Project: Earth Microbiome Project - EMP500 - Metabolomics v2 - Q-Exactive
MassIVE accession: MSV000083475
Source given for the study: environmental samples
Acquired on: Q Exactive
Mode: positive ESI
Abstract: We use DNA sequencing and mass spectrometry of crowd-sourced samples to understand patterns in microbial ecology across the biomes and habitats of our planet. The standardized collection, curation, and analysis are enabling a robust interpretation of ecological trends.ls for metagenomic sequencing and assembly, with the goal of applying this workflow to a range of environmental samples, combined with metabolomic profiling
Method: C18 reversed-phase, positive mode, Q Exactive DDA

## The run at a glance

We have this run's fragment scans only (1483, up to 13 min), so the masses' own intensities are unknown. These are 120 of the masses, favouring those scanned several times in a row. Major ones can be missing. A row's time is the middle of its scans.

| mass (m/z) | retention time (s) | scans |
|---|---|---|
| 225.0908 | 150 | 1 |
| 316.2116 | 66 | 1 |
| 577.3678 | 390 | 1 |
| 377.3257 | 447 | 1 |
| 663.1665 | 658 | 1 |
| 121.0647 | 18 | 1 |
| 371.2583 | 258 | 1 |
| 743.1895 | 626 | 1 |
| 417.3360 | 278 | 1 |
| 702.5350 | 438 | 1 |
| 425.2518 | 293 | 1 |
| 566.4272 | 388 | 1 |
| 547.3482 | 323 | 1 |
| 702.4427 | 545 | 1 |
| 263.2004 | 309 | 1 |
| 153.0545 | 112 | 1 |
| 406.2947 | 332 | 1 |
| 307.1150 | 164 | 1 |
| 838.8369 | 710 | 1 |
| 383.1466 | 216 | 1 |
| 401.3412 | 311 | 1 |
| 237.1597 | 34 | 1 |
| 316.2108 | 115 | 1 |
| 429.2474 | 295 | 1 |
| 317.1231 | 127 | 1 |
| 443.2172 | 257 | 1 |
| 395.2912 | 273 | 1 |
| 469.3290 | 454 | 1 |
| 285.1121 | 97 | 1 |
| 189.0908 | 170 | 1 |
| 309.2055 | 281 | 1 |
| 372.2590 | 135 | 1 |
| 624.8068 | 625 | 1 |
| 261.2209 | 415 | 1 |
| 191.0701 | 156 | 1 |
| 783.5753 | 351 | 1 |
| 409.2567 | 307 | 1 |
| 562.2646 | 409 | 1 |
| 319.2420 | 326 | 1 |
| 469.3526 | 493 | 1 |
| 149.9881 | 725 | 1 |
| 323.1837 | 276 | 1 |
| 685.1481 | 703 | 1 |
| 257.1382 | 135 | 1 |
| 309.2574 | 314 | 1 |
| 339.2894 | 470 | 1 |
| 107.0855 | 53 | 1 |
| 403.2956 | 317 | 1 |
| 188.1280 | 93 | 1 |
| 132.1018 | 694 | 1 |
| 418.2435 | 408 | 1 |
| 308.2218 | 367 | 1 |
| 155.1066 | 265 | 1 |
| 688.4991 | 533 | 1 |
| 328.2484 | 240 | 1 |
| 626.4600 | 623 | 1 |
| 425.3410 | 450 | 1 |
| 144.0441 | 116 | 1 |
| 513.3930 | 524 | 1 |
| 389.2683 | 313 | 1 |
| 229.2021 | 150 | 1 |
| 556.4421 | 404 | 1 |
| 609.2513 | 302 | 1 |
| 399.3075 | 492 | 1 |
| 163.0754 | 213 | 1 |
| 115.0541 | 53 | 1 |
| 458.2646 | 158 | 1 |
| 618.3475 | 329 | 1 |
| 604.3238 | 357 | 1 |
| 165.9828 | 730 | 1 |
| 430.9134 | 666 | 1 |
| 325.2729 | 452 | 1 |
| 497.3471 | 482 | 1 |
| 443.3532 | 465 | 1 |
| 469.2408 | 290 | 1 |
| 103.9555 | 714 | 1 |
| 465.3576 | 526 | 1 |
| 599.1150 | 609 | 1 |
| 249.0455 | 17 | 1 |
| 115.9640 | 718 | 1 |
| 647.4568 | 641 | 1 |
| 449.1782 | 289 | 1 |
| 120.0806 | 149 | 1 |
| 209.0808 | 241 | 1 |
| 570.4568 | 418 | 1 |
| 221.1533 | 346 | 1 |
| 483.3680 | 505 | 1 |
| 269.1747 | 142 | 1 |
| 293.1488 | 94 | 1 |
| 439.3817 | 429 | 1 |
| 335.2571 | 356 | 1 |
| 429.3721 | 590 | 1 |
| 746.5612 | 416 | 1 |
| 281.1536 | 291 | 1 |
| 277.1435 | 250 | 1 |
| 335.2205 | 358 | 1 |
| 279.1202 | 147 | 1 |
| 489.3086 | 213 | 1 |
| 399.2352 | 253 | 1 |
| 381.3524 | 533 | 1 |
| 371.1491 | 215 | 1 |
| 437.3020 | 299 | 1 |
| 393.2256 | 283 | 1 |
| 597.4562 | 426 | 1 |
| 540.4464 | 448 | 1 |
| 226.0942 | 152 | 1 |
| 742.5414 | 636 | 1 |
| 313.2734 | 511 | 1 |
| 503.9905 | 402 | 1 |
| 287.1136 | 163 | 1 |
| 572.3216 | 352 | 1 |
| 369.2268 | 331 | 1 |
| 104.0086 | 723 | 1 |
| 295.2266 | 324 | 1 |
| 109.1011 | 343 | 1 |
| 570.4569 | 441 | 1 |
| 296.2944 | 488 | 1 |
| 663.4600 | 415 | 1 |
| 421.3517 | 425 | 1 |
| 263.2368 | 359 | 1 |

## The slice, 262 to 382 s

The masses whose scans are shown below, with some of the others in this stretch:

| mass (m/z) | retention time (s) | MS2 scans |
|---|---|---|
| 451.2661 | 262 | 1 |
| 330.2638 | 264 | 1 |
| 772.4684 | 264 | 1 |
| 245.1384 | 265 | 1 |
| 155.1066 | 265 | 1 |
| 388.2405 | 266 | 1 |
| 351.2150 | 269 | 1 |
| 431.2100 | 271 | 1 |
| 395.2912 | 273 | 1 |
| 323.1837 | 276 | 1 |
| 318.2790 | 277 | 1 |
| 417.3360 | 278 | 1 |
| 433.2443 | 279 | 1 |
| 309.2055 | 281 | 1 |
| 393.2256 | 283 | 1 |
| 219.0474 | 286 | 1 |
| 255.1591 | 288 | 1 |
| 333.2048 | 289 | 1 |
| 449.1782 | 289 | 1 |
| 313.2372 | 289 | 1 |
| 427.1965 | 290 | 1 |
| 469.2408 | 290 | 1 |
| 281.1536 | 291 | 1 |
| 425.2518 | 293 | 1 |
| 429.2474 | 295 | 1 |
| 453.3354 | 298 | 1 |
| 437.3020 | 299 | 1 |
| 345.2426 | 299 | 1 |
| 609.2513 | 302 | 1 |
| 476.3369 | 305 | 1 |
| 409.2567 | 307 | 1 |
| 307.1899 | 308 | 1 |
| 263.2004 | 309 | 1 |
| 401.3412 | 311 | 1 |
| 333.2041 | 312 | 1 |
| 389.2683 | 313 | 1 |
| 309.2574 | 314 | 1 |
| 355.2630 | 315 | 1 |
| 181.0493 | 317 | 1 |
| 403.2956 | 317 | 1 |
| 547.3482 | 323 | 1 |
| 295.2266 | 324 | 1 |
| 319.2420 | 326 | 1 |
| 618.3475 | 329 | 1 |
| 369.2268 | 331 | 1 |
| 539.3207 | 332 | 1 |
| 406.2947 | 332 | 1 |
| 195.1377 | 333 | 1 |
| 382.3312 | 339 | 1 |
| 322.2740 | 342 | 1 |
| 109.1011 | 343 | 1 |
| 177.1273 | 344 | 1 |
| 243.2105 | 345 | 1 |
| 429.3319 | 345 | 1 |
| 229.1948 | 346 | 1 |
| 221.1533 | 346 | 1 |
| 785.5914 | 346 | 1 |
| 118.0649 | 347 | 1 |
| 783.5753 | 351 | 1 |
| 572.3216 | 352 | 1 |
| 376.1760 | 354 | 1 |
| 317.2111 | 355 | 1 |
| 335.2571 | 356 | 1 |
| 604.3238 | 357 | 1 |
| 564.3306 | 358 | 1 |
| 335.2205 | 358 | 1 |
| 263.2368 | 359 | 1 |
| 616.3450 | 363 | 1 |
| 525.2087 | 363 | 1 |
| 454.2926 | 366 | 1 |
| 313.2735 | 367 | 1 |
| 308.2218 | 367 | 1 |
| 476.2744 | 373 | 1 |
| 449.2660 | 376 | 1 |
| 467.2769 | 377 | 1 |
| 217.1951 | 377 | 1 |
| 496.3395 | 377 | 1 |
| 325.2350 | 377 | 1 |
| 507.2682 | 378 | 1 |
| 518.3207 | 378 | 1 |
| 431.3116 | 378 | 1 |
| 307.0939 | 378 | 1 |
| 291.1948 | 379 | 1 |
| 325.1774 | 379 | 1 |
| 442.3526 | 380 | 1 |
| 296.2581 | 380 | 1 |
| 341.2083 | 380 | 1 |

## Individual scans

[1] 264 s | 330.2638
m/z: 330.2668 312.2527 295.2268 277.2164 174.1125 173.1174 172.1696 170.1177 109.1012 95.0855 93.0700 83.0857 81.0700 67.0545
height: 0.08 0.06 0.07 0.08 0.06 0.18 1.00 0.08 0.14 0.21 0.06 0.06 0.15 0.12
C18H36NO4+; most likely C18H35NO4 as [M+H]+. No structure assigned. This scan alone may not settle the call. Confidence 0.72.
Peak formulas, by exact mass: 67.0545 = C5H7+; 81.0700 = C6H9+; 83.0857 = C6H11+; 93.0700 = C7H9+; 95.0855 = C7H11+; 109.1012 = C8H13+; 170.1177 = C9H16NO2+ (C9H20O2 lost); 172.1696 = C10H22NO+ (C8H14O3 lost); 173.1174 = C9H17O3+ (C9H19NO lost); 174.1125 = C8H16NO3+ (C10H20O lost); 277.2164 = C18H29O2+ (2 H2O + NH3 lost); 295.2268 = C18H31O3+ (H2O + NH3 lost); 312.2527 = C18H34NO3+ (H2O lost); 330.2668 = C18H36NO4+ (precursor)

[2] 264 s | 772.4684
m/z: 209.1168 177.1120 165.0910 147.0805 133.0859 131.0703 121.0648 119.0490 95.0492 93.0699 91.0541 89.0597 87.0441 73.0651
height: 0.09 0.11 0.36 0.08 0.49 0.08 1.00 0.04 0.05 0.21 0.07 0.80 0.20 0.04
[M+NH4]+ of C36H66O16, probably OCCOCCOCCOCCOCCOCCOCCOCCOCCOCCOCCOCCOCCOCCOCCOc1ccccc1. Confidence 0.72.
Ranked candidates for C36H66O16 [M+NH4]+: OCCOCCOCCOCCOCCOCCOCCOCCOCCOCCOCCOCCOCCOCCOCCOc1ccccc1 (72%); something else (28%)
Peak formulas, by exact mass: 73.0651 = C4H9O+; 87.0441 = C4H7O2+; 89.0597 = C4H9O2+ (piece *CCOCCO); 91.0541 = C7H7+; 93.0699 = C7H9+; 95.0492 = C6H7O+ (piece *Oc1ccccc1); 121.0648 = C8H9O+ (piece *CCOc1ccccc1); 131.0703 = C6H11O3+; 133.0859 = C6H13O3+ (piece *CCOCCOCCO); 147.0805 = C10H11O+; 165.0910 = C10H13O2+ (piece *CCOCCOc1ccccc1); 177.1120 = C8H17O4+ (piece *CCOCCOCCOCCO); 209.1168 = C12H17O3+ (piece *CCOCCOCCOc1ccccc1)

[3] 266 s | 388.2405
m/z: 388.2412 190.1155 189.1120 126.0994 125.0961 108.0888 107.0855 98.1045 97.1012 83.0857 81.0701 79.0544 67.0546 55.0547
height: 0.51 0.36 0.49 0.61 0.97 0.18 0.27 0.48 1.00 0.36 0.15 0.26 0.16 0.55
Ion formula probably C20H35O7+. The selected precursor is its M+1 isotope peak. Confidence 0.64.

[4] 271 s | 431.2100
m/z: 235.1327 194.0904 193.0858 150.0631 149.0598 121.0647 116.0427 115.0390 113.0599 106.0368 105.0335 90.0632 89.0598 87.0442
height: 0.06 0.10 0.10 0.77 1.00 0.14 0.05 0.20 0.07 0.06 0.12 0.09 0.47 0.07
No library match. No formula scored well. Fragments with one fitting formula: 121.0647 C8H9O+, 115.0390 C5H7O3+, 113.0599 C6H9O2+, 89.0598 C4H9O2+, 87.0442 C4H7O2+. Commonly read as 89.0598 (polyethylene glycol unit), though other structures fit.

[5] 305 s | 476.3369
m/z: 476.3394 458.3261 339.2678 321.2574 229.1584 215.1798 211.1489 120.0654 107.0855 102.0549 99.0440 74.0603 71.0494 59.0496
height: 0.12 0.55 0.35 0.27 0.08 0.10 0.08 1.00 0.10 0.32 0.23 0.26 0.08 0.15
Composition C28H46NO5+; not identified further. Confidence 1.00.
Peak formulas, by exact mass: 59.0496 = C3H7O+; 71.0494 = C4H7O+; 74.0603 = C3H8NO+; 99.0440 = C5H7O2+; 102.0549 = C4H8NO2+; 107.0855 = C8H11+; 120.0654 = C4H10NO3+; 211.1489 = C16H19+; 215.1798 = C16H23+; 229.1584 = C16H21O+; 339.2678 = C24H35O+ (C4H11NO4 lost); 458.3261 = C28H44NO4+ (H2O lost); 476.3394 = C28H46NO5+ (precursor)

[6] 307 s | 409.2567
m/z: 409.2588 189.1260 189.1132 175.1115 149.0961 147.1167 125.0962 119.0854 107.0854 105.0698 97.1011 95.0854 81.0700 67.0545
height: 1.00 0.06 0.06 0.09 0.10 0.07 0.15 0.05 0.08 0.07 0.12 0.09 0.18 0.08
Formula C23H36O6 ([M+H]+), rings plus double bonds: 6. No structure assigned.
Peak formulas, by exact mass: 67.0545 = C5H7+; 81.0700 = C6H9+; 95.0854 = C7H11+; 97.1011 = C7H13+; 105.0698 = C8H9+; 107.0854 = C8H11+; 119.0854 = C9H11+; 125.0962 = C8H13O+; 147.1167 = C11H15+; 149.0961 = C10H13O+; 175.1115 = C12H15O+; 409.2588 = C23H37O6+ (precursor)

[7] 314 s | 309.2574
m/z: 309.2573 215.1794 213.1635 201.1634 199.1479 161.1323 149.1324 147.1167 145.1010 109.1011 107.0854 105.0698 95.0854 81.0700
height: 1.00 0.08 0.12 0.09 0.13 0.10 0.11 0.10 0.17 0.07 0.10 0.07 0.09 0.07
Composition C23H33+; not identified further. This ion alone may not settle the call. Confidence 0.96.
Peak formulas, by exact mass: 81.0700 = C6H9+; 95.0854 = C7H11+; 105.0698 = C8H9+; 107.0854 = C8H11+; 109.1011 = C8H13+; 145.1010 = C11H13+ (C12H20 lost); 147.1167 = C11H15+ (C12H18 lost); 149.1324 = C11H17+ (C12H16 lost); 161.1323 = C12H17+ (C11H16 lost); 199.1479 = C15H19+ (C8H14 lost); 201.1634 = C15H21+ (C8H12 lost); 213.1635 = C16H21+ (C7H12 lost); 215.1794 = C16H23+ (C7H10 lost); 309.2573 = C23H33+ (precursor)

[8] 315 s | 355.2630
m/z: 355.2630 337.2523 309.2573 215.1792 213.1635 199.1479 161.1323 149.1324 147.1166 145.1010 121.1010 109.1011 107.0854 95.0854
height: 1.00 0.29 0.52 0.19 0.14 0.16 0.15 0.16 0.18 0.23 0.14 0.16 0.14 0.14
C24H38O4, seen as [M+H-2H2O]+. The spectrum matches 12-Ketolithocholic acid, CC(CCC(=O)O)C1CCC2C3CCC4CC(O)CCC4(C)C3CC(=O)C12C (MSI level 2). A positional isomer or stereoisomer could give the same spectrum.
Peak formulas, by exact mass: 95.0854 = C7H11+; 107.0854 = C8H11+; 109.1011 = C8H13+; 121.1010 = C9H13+; 145.1010 = C11H13+; 147.1166 = C11H15+; 149.1324 = C11H17+; 161.1323 = C12H17+ (C12H18O2 lost); 199.1479 = C15H19+ (C9H16O2 lost); 213.1635 = C16H21+ (C8H14O2 lost); 215.1792 = C16H23+ (C8H12O2 lost); 309.2573 = C23H33+ (CH2O2 lost); 337.2523 = C24H33O+ (H2O lost); 355.2630 = C24H35O2+ (precursor)

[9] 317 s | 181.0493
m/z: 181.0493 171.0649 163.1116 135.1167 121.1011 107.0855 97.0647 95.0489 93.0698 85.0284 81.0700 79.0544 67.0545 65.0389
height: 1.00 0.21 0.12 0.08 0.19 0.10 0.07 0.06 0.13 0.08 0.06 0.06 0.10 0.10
Composition C9H9O4+; not identified further. Confidence 0.99.
Peak formulas, by exact mass: 65.0389 = C5H5+ (C4H4O4 lost); 67.0545 = C5H7+ (C4H2O4 lost); 79.0544 = C6H7+ (C3H2O4 lost); 81.0700 = C6H9+ (C3O4 lost); 85.0284 = C4H5O2+ (C5H4O2 lost); 93.0698 = C7H9+ (C2O4 lost); 95.0489 = C6H7O+ (C3H2O3 lost); 97.0647 = C6H9O+ (C3O3 lost); 181.0493 = C9H9O4+ (precursor)

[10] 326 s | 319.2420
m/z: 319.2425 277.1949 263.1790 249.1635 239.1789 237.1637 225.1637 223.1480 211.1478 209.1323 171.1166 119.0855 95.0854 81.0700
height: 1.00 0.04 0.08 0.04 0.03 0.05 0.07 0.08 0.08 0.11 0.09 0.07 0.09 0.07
Composition C24H31+; not identified further. Confidence 0.90.
Peak formulas, by exact mass: 81.0700 = C6H9+; 95.0854 = C7H11+; 119.0855 = C9H11+; 171.1166 = C13H15+ (C11H16 lost); 209.1323 = C16H17+ (C8H14 lost); 211.1478 = C16H19+ (C8H12 lost); 223.1480 = C17H19+ (C7H12 lost); 225.1637 = C17H21+ (C7H10 lost); 237.1637 = C18H21+ (C6H10 lost); 239.1789 = C18H23+ (C6H8 lost); 249.1635 = C19H21+ (C5H10 lost); 263.1790 = C20H23+ (C4H8 lost); 277.1949 = C21H25+ (C3H6 lost); 319.2425 = C24H31+ (precursor)

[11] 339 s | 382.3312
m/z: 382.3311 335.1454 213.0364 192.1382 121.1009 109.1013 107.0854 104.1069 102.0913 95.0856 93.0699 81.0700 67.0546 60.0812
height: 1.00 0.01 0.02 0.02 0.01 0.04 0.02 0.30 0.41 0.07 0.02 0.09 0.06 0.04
Composition C23H44NO3+; not identified further. Confidence 1.00.
Peak formulas, by exact mass: 60.0812 = C3H10N+; 67.0546 = C5H7+; 81.0700 = C6H9+; 93.0699 = C7H9+; 95.0856 = C7H11+; 102.0913 = C5H12NO+; 104.1069 = C5H14NO+; 107.0854 = C8H11+; 109.1013 = C8H13+; 192.1382 = C12H18NO+; 382.3311 = C23H44NO3+ (precursor)

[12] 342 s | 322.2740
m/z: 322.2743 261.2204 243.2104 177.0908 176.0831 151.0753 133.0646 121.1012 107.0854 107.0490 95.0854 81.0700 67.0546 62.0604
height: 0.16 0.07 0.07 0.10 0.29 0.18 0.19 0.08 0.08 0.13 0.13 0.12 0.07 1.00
Fragments are those of a N-acylethanolamine. Mass fits NAE 18:3, C20H35NO2, as [M+H]+. The chain is known only by its carbons and double bonds.
Peak formulas, by exact mass: 62.0604 = C2H8NO+; 67.0546 = C5H7+; 81.0700 = C6H9+; 95.0854 = C7H11+; 107.0490 = C7H7O+; 107.0854 = C8H11+; 121.1012 = C9H13+; 133.0646 = C9H9O+; 151.0753 = C9H11O2+ (C11H25N lost); 177.0908 = C11H13O2+; 243.2104 = C18H27+; 261.2204 = C18H29O+ (C2H7NO lost); 322.2743 = C20H36NO2+ (precursor)

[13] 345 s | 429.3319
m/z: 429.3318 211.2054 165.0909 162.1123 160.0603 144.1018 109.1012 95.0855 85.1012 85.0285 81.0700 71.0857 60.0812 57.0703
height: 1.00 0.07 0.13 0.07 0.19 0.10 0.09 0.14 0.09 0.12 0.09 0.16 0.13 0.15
C23H45N2O5+; most likely C23H44N2O5 as [M+H]+. No structure assigned. Confidence 0.91. Class: Carboxylic acids and derivatives.
Ranked candidates for C23H44N2O5 [M+H]+: CCCCCCCCCCCCCC(=O)NCC(=O)OC(CC(=O)[O-])C[N+](C)(C)C (in silico) (22%); something else (78%)
Peak formulas, by exact mass: 57.0703 = C4H9+; 60.0812 = C3H10N+; 71.0857 = C5H11+; 81.0700 = C6H9+; 85.0285 = C4H5O2+; 85.1012 = C6H13+; 95.0855 = C7H11+; 109.1012 = C8H13+; 144.1018 = C7H14NO2+; 160.0603 = C6H10NO4+; 162.1123 = C7H16NO3+; 165.0909 = C10H13O2+; 211.2054 = C14H27O+; 429.3318 = C23H45N2O5+ (precursor)

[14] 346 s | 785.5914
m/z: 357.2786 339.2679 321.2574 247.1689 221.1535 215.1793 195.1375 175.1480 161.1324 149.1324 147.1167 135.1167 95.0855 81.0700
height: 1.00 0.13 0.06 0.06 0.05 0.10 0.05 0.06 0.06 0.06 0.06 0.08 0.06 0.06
Composition C48H81O8+; not identified further. Confidence 1.00.
Peak formulas, by exact mass: 81.0700 = C6H9+; 95.0855 = C7H11+; 135.1167 = C10H15+; 147.1167 = C11H15+; 149.1324 = C11H17+; 161.1324 = C12H17+; 175.1480 = C13H19+; 195.1375 = C12H19O2+; 215.1793 = C16H23+; 221.1535 = C14H21O2+; 247.1689 = C16H23O2+; 321.2574 = C24H33+; 339.2679 = C24H35O+; 357.2786 = C24H37O2+

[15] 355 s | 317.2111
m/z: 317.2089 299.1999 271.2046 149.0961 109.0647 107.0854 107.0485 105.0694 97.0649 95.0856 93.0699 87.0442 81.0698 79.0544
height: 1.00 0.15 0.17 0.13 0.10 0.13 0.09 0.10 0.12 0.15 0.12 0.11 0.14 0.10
C20H28O3, [M+H]+: 7-ethenyl-1,4a,7-trimethyl-6-oxo-2,3,4,8,8a,9,10,10a-octahydrophenanthrene-1-carboxylic acid or an isomer (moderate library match). C=CC1(C)CC2CCC3C(C)(C(=O)O)CCCC3(C)C2=CC1=O Ambiguous: C=CC1(C)CC2=C(CC1=O)C1(C)CCCC(C)(C(=O)O)C1CC2 fits too.
Peak formulas, by exact mass: 79.0544 = C6H7+; 81.0698 = C6H9+; 93.0699 = C7H9+; 95.0856 = C7H11+; 105.0694 = C8H9+; 107.0485 = C7H7O+; 107.0854 = C8H11+; 149.0961 = C10H13O+ (C10H16O2 lost); 271.2046 = C19H27O+ (CH2O2 lost); 317.2089 = C20H29O3+ (precursor)

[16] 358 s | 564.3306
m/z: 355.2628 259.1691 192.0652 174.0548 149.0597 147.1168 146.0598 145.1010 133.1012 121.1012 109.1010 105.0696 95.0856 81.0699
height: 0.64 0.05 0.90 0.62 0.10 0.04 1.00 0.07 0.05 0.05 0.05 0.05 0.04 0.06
C34H46NO6+; most likely C34H45NO6 as [M+H]+. No structure assigned. Confidence 0.92. Class: Steroids and steroid derivatives.
Ranked candidates for C34H45NO6 [M+H]+: CC(CCC(=O)O)C1CCC2C3C(=O)CC4CC(OC(=O)CC5C(=O)Nc6ccccc65)CCC4(C)C3CCC12C (in silico) (14%); CC(CCC(=O)O)C1CCC2C3CCC4CC(OC(=O)CC5C(=O)Nc6ccccc65)CCC4(C)C3CC(=O)C12C (in silico) (5%); something else (81%)
Peak formulas, by exact mass: 81.0699 = C6H9+; 95.0856 = C7H11+; 105.0696 = C8H9+; 109.1010 = C8H13+; 121.1012 = C9H13+; 133.1012 = C10H13+; 145.1010 = C11H13+; 146.0598 = C9H8NO+; 147.1168 = C11H15+; 149.0597 = C9H9O2+; 174.0548 = C10H8NO2+; 192.0652 = C10H10NO3+; 259.1691 = C17H23O2+; 355.2628 = C24H35O2+

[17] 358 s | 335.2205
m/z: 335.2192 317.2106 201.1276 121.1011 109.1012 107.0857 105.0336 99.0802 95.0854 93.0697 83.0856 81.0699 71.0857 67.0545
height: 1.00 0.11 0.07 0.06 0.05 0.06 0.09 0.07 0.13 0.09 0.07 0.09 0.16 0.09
Level 3: related to FA 20:3;O2, with -H4 (-4.0313 Da). (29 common, 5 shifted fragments) Likely C20H30O4, observed as [M+H]+. The formula is firmer than the structure.
Peak formulas, by exact mass: 67.0545 = C5H7+; 71.0857 = C5H11+; 81.0699 = C6H9+; 83.0856 = C6H11+; 93.0697 = C7H9+; 95.0854 = C7H11+; 105.0336 = C7H5O+; 107.0857 = C8H11+; 109.1012 = C8H13+; 121.1011 = C9H13+; 335.2192 = C20H31O4+ (precursor)

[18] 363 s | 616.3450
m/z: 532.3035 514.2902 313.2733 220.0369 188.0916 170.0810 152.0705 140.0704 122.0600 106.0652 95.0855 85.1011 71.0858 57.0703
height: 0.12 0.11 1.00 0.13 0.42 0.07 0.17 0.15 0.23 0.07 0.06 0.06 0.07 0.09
C27H55NO12P+; most likely C27H54NO12P as [M+H]+. No structure assigned. Confidence 0.95.
Ranked candidates for C27H54NO12P [M+H]+: CCCCCCCCCCCCCCCC(=O)OCC(O)COP(=O)(O)OCCNCC1(O)OCC(O)C(O)C1O (24%); CCCCCCCCCCCCCCCC(=O)OC(CO)COP(=O)(O)OCCNCC1(O)OCC(O)C(O)C1O (9%); something else (67%)
Peak formulas, by exact mass: 57.0703 = C4H9+; 71.0858 = C5H11+; 85.1011 = C6H13+; 95.0855 = C7H11+; 106.0652 = C7H8N+; 122.0600 = C7H8NO+; 140.0704 = C7H10NO2+; 152.0705 = C8H10NO2+; 170.0810 = C8H12NO3+; 188.0916 = C8H14NO4+; 220.0369 = C7H11NO5P+; 313.2733 = C19H37O3+; 532.3035 = C26H47NO8P+

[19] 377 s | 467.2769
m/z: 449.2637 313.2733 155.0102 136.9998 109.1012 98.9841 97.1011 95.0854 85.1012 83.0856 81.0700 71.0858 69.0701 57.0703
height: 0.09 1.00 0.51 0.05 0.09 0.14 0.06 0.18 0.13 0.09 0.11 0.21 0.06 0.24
Ion formula probably C22H44O8P+. Confidence 0.68. Class: Glycerophospholipids.
Peak formulas, by exact mass: 57.0703 = C4H9+; 69.0701 = C5H9+; 71.0858 = C5H11+; 81.0700 = C6H9+; 83.0856 = C6H11+; 85.1012 = C6H13+; 95.0854 = C7H11+; 97.1011 = C7H13+; 98.9841 = H4O4P+; 109.1012 = C8H13+; 136.9998 = C3H6O4P+; 155.0102 = C3H8O5P+; 313.2733 = C19H37O3+ (C3H7O5P lost)

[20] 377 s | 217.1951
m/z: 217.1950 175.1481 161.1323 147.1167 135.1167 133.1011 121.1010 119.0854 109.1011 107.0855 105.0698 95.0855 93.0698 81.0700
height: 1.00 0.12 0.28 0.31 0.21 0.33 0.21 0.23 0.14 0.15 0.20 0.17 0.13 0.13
Composition C16H25+; not identified further. Confidence 1.00.
Peak formulas, by exact mass: 81.0700 = C6H9+ (C10H16 lost); 93.0698 = C7H9+ (C9H16 lost); 95.0855 = C7H11+ (C9H14 lost); 105.0698 = C8H9+ (C8H16 lost); 107.0855 = C8H11+ (C8H14 lost); 109.1011 = C8H13+ (C8H12 lost); 119.0854 = C9H11+ (C7H14 lost); 121.1010 = C9H13+ (C7H12 lost); 133.1011 = C10H13+ (C6H12 lost); 135.1167 = C10H15+ (C6H10 lost); 147.1167 = C11H15+ (C5H10 lost); 161.1323 = C12H17+ (C4H8 lost); 175.1481 = C13H19+ (C3H6 lost); 217.1950 = C16H25+ (precursor)

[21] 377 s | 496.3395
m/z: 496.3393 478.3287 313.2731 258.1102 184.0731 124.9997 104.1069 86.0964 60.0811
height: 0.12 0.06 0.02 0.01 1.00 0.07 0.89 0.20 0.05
lysophosphatidylcholine; LPC 16:0; C24H50NO7P; [M+H]+. Branching and the place of the chain on the backbone are not determined.
Peak formulas, by exact mass: 60.0811 = C3H10N+; 86.0964 = C5H12N+; 104.1069 = C5H14NO+; 124.9997 = C2H6O4P+; 184.0731 = C5H15NO4P+; 478.3287 = C24H49NO6P+ (H2O lost); 496.3393 = C24H51NO7P+ (precursor)

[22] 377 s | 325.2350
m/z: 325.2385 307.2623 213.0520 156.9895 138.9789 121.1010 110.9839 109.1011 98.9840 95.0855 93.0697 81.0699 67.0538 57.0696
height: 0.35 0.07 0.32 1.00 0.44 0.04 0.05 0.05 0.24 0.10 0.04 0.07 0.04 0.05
Ion formula probably C17H34NaO4+.

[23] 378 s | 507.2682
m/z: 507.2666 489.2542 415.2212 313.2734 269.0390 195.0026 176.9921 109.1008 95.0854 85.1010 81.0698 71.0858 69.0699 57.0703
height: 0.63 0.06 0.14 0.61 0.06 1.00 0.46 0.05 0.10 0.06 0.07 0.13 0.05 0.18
Lipid LPG 16:0 (C22H45O9P, [M+Na]+); chains and positions are not fixed. Confidence 0.90.
Peak formulas, by exact mass: 57.0703 = C4H9+; 69.0699 = C5H9+; 71.0858 = C5H11+; 81.0698 = C6H9+; 85.1010 = C6H13+; 95.0854 = C7H11+; 109.1008 = C8H13+; 176.9921 = C3H7NaO5P+; 195.0026 = C3H9NaO6P+; 313.2734 = C19H37O3+ (C3H8NaO6P lost); 415.2212 = C19H37NaO6P+ (C3H8O3 lost); 507.2666 = C22H45NaO9P+ (precursor)

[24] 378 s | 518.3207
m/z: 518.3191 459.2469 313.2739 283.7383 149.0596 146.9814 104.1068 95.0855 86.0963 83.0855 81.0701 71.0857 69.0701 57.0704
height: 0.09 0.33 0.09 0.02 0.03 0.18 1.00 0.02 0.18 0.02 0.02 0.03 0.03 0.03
Comes out with scan 21, and together they fit one molecule, C24H50NO7P, as [M+H]+ there and [M+Na]+ here. LPC 16:0, C24H50NO7P, [M+Na]+ (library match).
Peak formulas, by exact mass: 57.0704 = C4H9+; 71.0857 = C5H11+; 86.0963 = C5H12N+; 95.0855 = C7H11+; 104.1068 = C5H14NO+; 146.9814 = C2H5NaO4P+; 313.2739 = C19H37O3+; 459.2469 = C21H41NaO7P+ (C3H9N lost); 518.3191 = C24H50NNaO7P+ (precursor)

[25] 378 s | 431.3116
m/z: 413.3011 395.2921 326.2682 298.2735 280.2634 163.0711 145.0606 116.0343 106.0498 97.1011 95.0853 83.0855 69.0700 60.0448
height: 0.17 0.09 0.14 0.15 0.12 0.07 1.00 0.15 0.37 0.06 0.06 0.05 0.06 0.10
C22H43N2O6+; most likely C22H42N2O6 as [M+H]+. No structure assigned. Confidence 0.98.
Peak formulas, by exact mass: 60.0448 = C2H6NO+; 69.0700 = C5H9+; 83.0855 = C6H11+; 95.0853 = C7H11+; 97.1011 = C7H13+; 106.0498 = C3H8NO3+; 116.0343 = C4H6NO3+; 145.0606 = C5H9N2O3+; 163.0711 = C5H11N2O4+; 280.2634 = C18H34NO+ (C4H9NO5 lost); 298.2735 = C18H36NO2+ (C4H7NO4 lost); 326.2682 = C19H36NO3+ (C3H7NO3 lost); 413.3011 = C22H41N2O5+ (H2O lost)

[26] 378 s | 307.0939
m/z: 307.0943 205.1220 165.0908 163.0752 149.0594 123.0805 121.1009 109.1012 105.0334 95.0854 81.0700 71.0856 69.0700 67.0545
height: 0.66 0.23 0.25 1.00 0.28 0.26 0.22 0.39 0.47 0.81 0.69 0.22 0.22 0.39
C17H16NaO4+; most likely C17H16O4 as [M+Na]+. No structure assigned. Confidence 0.87.
Ranked candidates for C17H16O4 [M+Na]+: CC(COC(=O)c1ccccc1)OC(=O)c1ccccc1 (47%); 3-benzoyloxypropyl benzoate, O=C(OCCCOC(=O)c1ccccc1)c1ccccc1 (14%); something else (39%)
Peak formulas, by exact mass: 67.0545 = C5H7+; 69.0700 = C5H9+; 71.0856 = C5H11+; 81.0700 = C6H9+; 95.0854 = C7H11+; 105.0334 = C7H5O+; 121.1009 = C9H13+ (C8H3NaO4 lost); 123.0805 = C8H11O+ (C9H5NaO3 lost); 149.0594 = C9H9O2+ (C8H7NaO2 lost); 163.0752 = C10H11O2+ (C7H5NaO2 lost); 165.0908 = C10H13O2+ (C7H3NaO2 lost); 307.0943 = C17H16NaO4+ (precursor)

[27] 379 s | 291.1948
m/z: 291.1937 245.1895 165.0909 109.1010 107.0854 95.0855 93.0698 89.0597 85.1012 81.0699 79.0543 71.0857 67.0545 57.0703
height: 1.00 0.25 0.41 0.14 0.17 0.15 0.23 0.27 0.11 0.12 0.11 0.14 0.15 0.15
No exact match. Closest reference: FA 18:4 ([M+H]+ 277.2162), shifted by +13.9793 (+O -H2). 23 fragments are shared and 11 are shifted. Formula C18H26O3, [M+H]+. The link is tentative.
Peak formulas, by exact mass: 57.0703 = C4H9+; 67.0545 = C5H7+; 71.0857 = C5H11+; 79.0543 = C6H7+; 81.0699 = C6H9+; 85.1012 = C6H13+; 93.0698 = C7H9+ (C11H18O3 lost); 95.0855 = C7H11+ (C11H16O3 lost); 107.0854 = C8H11+ (C10H16O3 lost); 109.1010 = C8H13+ (C10H14O3 lost); 165.0909 = C10H13O2+ (C8H14O lost); 291.1937 = C18H27O3+ (precursor)

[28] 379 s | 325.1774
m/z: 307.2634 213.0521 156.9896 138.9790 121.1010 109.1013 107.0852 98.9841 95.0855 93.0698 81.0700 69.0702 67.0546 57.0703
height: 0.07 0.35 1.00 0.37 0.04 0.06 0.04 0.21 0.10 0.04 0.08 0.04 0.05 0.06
C14H30O6P+; most likely C14H29O6P as [M+H]+. No structure assigned. Confidence 0.86.
Peak formulas, by exact mass: 57.0703 = C4H9+; 67.0546 = C5H7+; 81.0700 = C6H9+; 93.0698 = C7H9+; 95.0855 = C7H11+; 98.9841 = H4O4P+; 107.0852 = C8H11+; 109.1013 = C8H13+; 121.1010 = C9H13+; 138.9790 = C2H4O5P+ (C12H26O lost); 156.9896 = C2H6O6P+ (C12H24 lost); 213.0521 = C6H14O6P+ (C8H16 lost)

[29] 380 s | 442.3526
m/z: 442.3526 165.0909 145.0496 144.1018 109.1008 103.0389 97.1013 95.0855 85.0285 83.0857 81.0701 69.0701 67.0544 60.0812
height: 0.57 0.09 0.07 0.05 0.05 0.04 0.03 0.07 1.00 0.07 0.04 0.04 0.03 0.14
Lipid: CAR 18:1;O (C25H47NO5, [M+H]+). Only the carbons, unsaturation and extra oxygens of the chain are known.
Peak formulas, by exact mass: 60.0812 = C3H10N+; 69.0701 = C5H9+; 81.0701 = C6H9+; 83.0857 = C6H11+; 85.0285 = C4H5O2+; 95.0855 = C7H11+; 109.1008 = C8H13+; 144.1018 = C7H14NO2+; 145.0496 = C6H9O4+; 165.0909 = C10H13O2+; 442.3526 = C25H48NO5+ (precursor)

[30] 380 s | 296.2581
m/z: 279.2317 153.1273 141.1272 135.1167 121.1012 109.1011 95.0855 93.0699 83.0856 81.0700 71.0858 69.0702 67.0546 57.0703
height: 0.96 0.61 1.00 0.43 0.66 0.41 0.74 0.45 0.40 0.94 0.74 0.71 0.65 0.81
Composition C18H34NO2+; not identified further. Confidence 1.00.
Peak formulas, by exact mass: 57.0703 = C4H9+; 67.0546 = C5H7+; 69.0702 = C5H9+; 71.0858 = C5H11+; 81.0700 = C6H9+; 83.0856 = C6H11+; 93.0699 = C7H9+; 95.0855 = C7H11+; 109.1011 = C8H13+ (C10H21NO2 lost); 121.1012 = C9H13+ (C9H21NO2 lost); 135.1167 = C10H15+ (C8H19NO2 lost); 141.1272 = C9H17O+ (C9H17NO lost); 153.1273 = C10H17O+ (C8H17NO lost); 279.2317 = C18H31O2+ (NH3 lost)

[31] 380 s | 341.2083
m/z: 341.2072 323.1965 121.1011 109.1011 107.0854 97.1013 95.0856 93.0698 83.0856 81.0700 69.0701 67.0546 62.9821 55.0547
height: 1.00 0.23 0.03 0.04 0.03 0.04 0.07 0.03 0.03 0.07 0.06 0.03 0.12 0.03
Ion formula probably C17H29N2O5+. This scan alone may not settle the call. Confidence 0.75.
Peak formulas, by exact mass: 55.0547 = C4H7+; 67.0546 = C5H7+; 69.0701 = C5H9+; 81.0700 = C6H9+; 83.0856 = C6H11+; 93.0698 = C7H9+; 95.0856 = C7H11+; 97.1013 = C7H13+; 107.0854 = C8H11+; 109.1011 = C8H13+; 121.1011 = C9H13+; 323.1965 = C17H27N2O4+ (H2O lost); 341.2072 = C17H29N2O5+ (precursor)

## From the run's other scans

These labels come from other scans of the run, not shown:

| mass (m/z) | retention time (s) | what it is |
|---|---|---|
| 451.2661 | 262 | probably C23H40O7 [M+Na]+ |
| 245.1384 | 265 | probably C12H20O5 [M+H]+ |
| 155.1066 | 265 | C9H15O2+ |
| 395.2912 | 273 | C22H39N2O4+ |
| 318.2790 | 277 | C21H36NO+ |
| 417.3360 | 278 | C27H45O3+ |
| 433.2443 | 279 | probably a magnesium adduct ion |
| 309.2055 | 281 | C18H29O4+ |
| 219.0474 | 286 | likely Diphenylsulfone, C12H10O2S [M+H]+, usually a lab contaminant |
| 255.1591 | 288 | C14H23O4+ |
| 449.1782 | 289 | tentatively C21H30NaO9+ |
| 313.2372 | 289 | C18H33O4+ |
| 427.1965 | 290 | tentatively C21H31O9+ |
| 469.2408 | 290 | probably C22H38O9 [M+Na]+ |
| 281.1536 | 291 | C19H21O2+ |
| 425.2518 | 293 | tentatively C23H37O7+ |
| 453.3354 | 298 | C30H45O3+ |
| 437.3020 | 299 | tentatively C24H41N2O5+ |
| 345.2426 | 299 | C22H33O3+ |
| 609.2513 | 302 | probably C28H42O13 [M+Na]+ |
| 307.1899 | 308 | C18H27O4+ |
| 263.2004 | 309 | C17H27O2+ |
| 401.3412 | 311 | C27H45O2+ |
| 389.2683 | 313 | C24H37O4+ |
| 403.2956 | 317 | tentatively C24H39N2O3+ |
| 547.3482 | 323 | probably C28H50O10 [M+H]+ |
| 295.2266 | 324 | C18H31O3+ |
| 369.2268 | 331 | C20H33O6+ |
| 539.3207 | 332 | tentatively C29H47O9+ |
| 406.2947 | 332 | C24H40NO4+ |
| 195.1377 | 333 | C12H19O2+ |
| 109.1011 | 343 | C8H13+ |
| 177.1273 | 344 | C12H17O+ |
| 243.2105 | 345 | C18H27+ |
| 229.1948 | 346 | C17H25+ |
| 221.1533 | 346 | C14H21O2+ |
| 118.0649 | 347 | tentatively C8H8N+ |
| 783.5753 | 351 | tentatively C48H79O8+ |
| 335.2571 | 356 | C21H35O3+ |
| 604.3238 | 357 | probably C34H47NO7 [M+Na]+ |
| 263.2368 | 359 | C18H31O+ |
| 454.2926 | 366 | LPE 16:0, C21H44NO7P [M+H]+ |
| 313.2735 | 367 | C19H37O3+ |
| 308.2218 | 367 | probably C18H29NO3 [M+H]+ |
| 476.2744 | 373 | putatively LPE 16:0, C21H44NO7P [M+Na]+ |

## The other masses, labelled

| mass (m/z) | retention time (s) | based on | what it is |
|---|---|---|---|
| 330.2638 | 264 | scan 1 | probably C18H35NO4 [M+H]+ |
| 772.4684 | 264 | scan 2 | likely OCCOCCOCCOCCOCCOCCOCCOCCOCCOCCOCCOCCOCCOCCOCCOc1ccccc1, C36H66O16 [M+NH4]+, usually a lab contaminant |
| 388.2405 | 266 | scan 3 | perhaps an isotope peak of C20H35O7+ |
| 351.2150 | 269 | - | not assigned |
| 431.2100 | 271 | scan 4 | not assigned |
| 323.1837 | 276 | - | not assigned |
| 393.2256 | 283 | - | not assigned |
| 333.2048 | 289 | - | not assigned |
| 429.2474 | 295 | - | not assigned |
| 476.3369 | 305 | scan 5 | C28H46NO5+ |
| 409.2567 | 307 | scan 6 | probably C23H36O6 [M+H]+ |
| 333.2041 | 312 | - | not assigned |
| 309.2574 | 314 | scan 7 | probably C23H33+ |
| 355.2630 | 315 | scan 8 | putatively 12-Ketolithocholic acid, C24H38O4 [M+H-2H2O]+ |
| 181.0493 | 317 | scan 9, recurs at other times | C9H9O4+ (perhaps background, or a peak's tail) |
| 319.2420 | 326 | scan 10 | C24H31+ |
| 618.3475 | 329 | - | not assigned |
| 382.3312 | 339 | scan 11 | C23H44NO3+ |
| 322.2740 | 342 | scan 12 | NAE 18:3, C20H35NO2 [M+H]+ |
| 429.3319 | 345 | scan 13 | probably C23H44N2O5 [M+H]+ |
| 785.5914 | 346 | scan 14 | C48H81O8+ |
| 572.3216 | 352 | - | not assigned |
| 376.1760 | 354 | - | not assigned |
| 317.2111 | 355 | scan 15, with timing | tentatively 7-ethenyl-1,4a,7-trimethyl-6-oxo-2,3,4,8,8a,9,10,10a-octahydrophenanthrene-1-carboxylic acid or an isomer, C20H28O3 [M+H]+, though it may just be [M+H-H2O]+ of the molecule that gives 335.2205 (C20H30O4) |
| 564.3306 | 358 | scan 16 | probably C34H45NO6 [M+H]+ |
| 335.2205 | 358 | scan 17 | probably C20H30O4 [M+H]+ |
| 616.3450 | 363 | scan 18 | probably C27H54NO12P [M+H]+ |
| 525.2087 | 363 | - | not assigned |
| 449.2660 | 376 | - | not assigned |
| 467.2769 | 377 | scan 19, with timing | probably [M+H-H2O]+ of the molecule that gives 507.2682 (LPG 16:0) |
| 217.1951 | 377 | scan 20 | C16H25+ |
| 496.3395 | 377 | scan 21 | LPC 16:0, C24H50NO7P [M+H]+ |
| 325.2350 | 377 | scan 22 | tentatively C17H34NaO4+ |
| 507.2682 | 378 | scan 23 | LPG 16:0, C22H45O9P [M+Na]+ |
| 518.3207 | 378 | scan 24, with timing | probably [M+Na]+ of the molecule that gives 496.3395 (LPC 16:0) |
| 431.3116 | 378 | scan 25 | probably C22H42N2O6 [M+H]+ |
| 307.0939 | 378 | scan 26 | probably C17H16O4 [M+Na]+ |
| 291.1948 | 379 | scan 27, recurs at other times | probably C18H26O3 [M+H]+ (perhaps background, or a peak's tail) |
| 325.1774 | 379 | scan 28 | probably C14H29O6P [M+H]+ |
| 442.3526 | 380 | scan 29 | CAR 18:1;O, C25H47NO5 [M+H]+ |
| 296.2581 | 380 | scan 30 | C18H34NO2+ |
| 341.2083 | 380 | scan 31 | tentatively C17H29N2O5+ |

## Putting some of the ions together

- At 377 s, 2 masses probably come from one molecule, LPC 16:0 (C24H50NO7P): 496.3395 [M+H]+ and 518.3207 [M+Na]+.
- At 378 s, 2 masses probably come from one molecule, LPG 16:0 (C22H45O9P): 507.2682 [M+Na]+ and 467.2769 [M+H-H2O]+.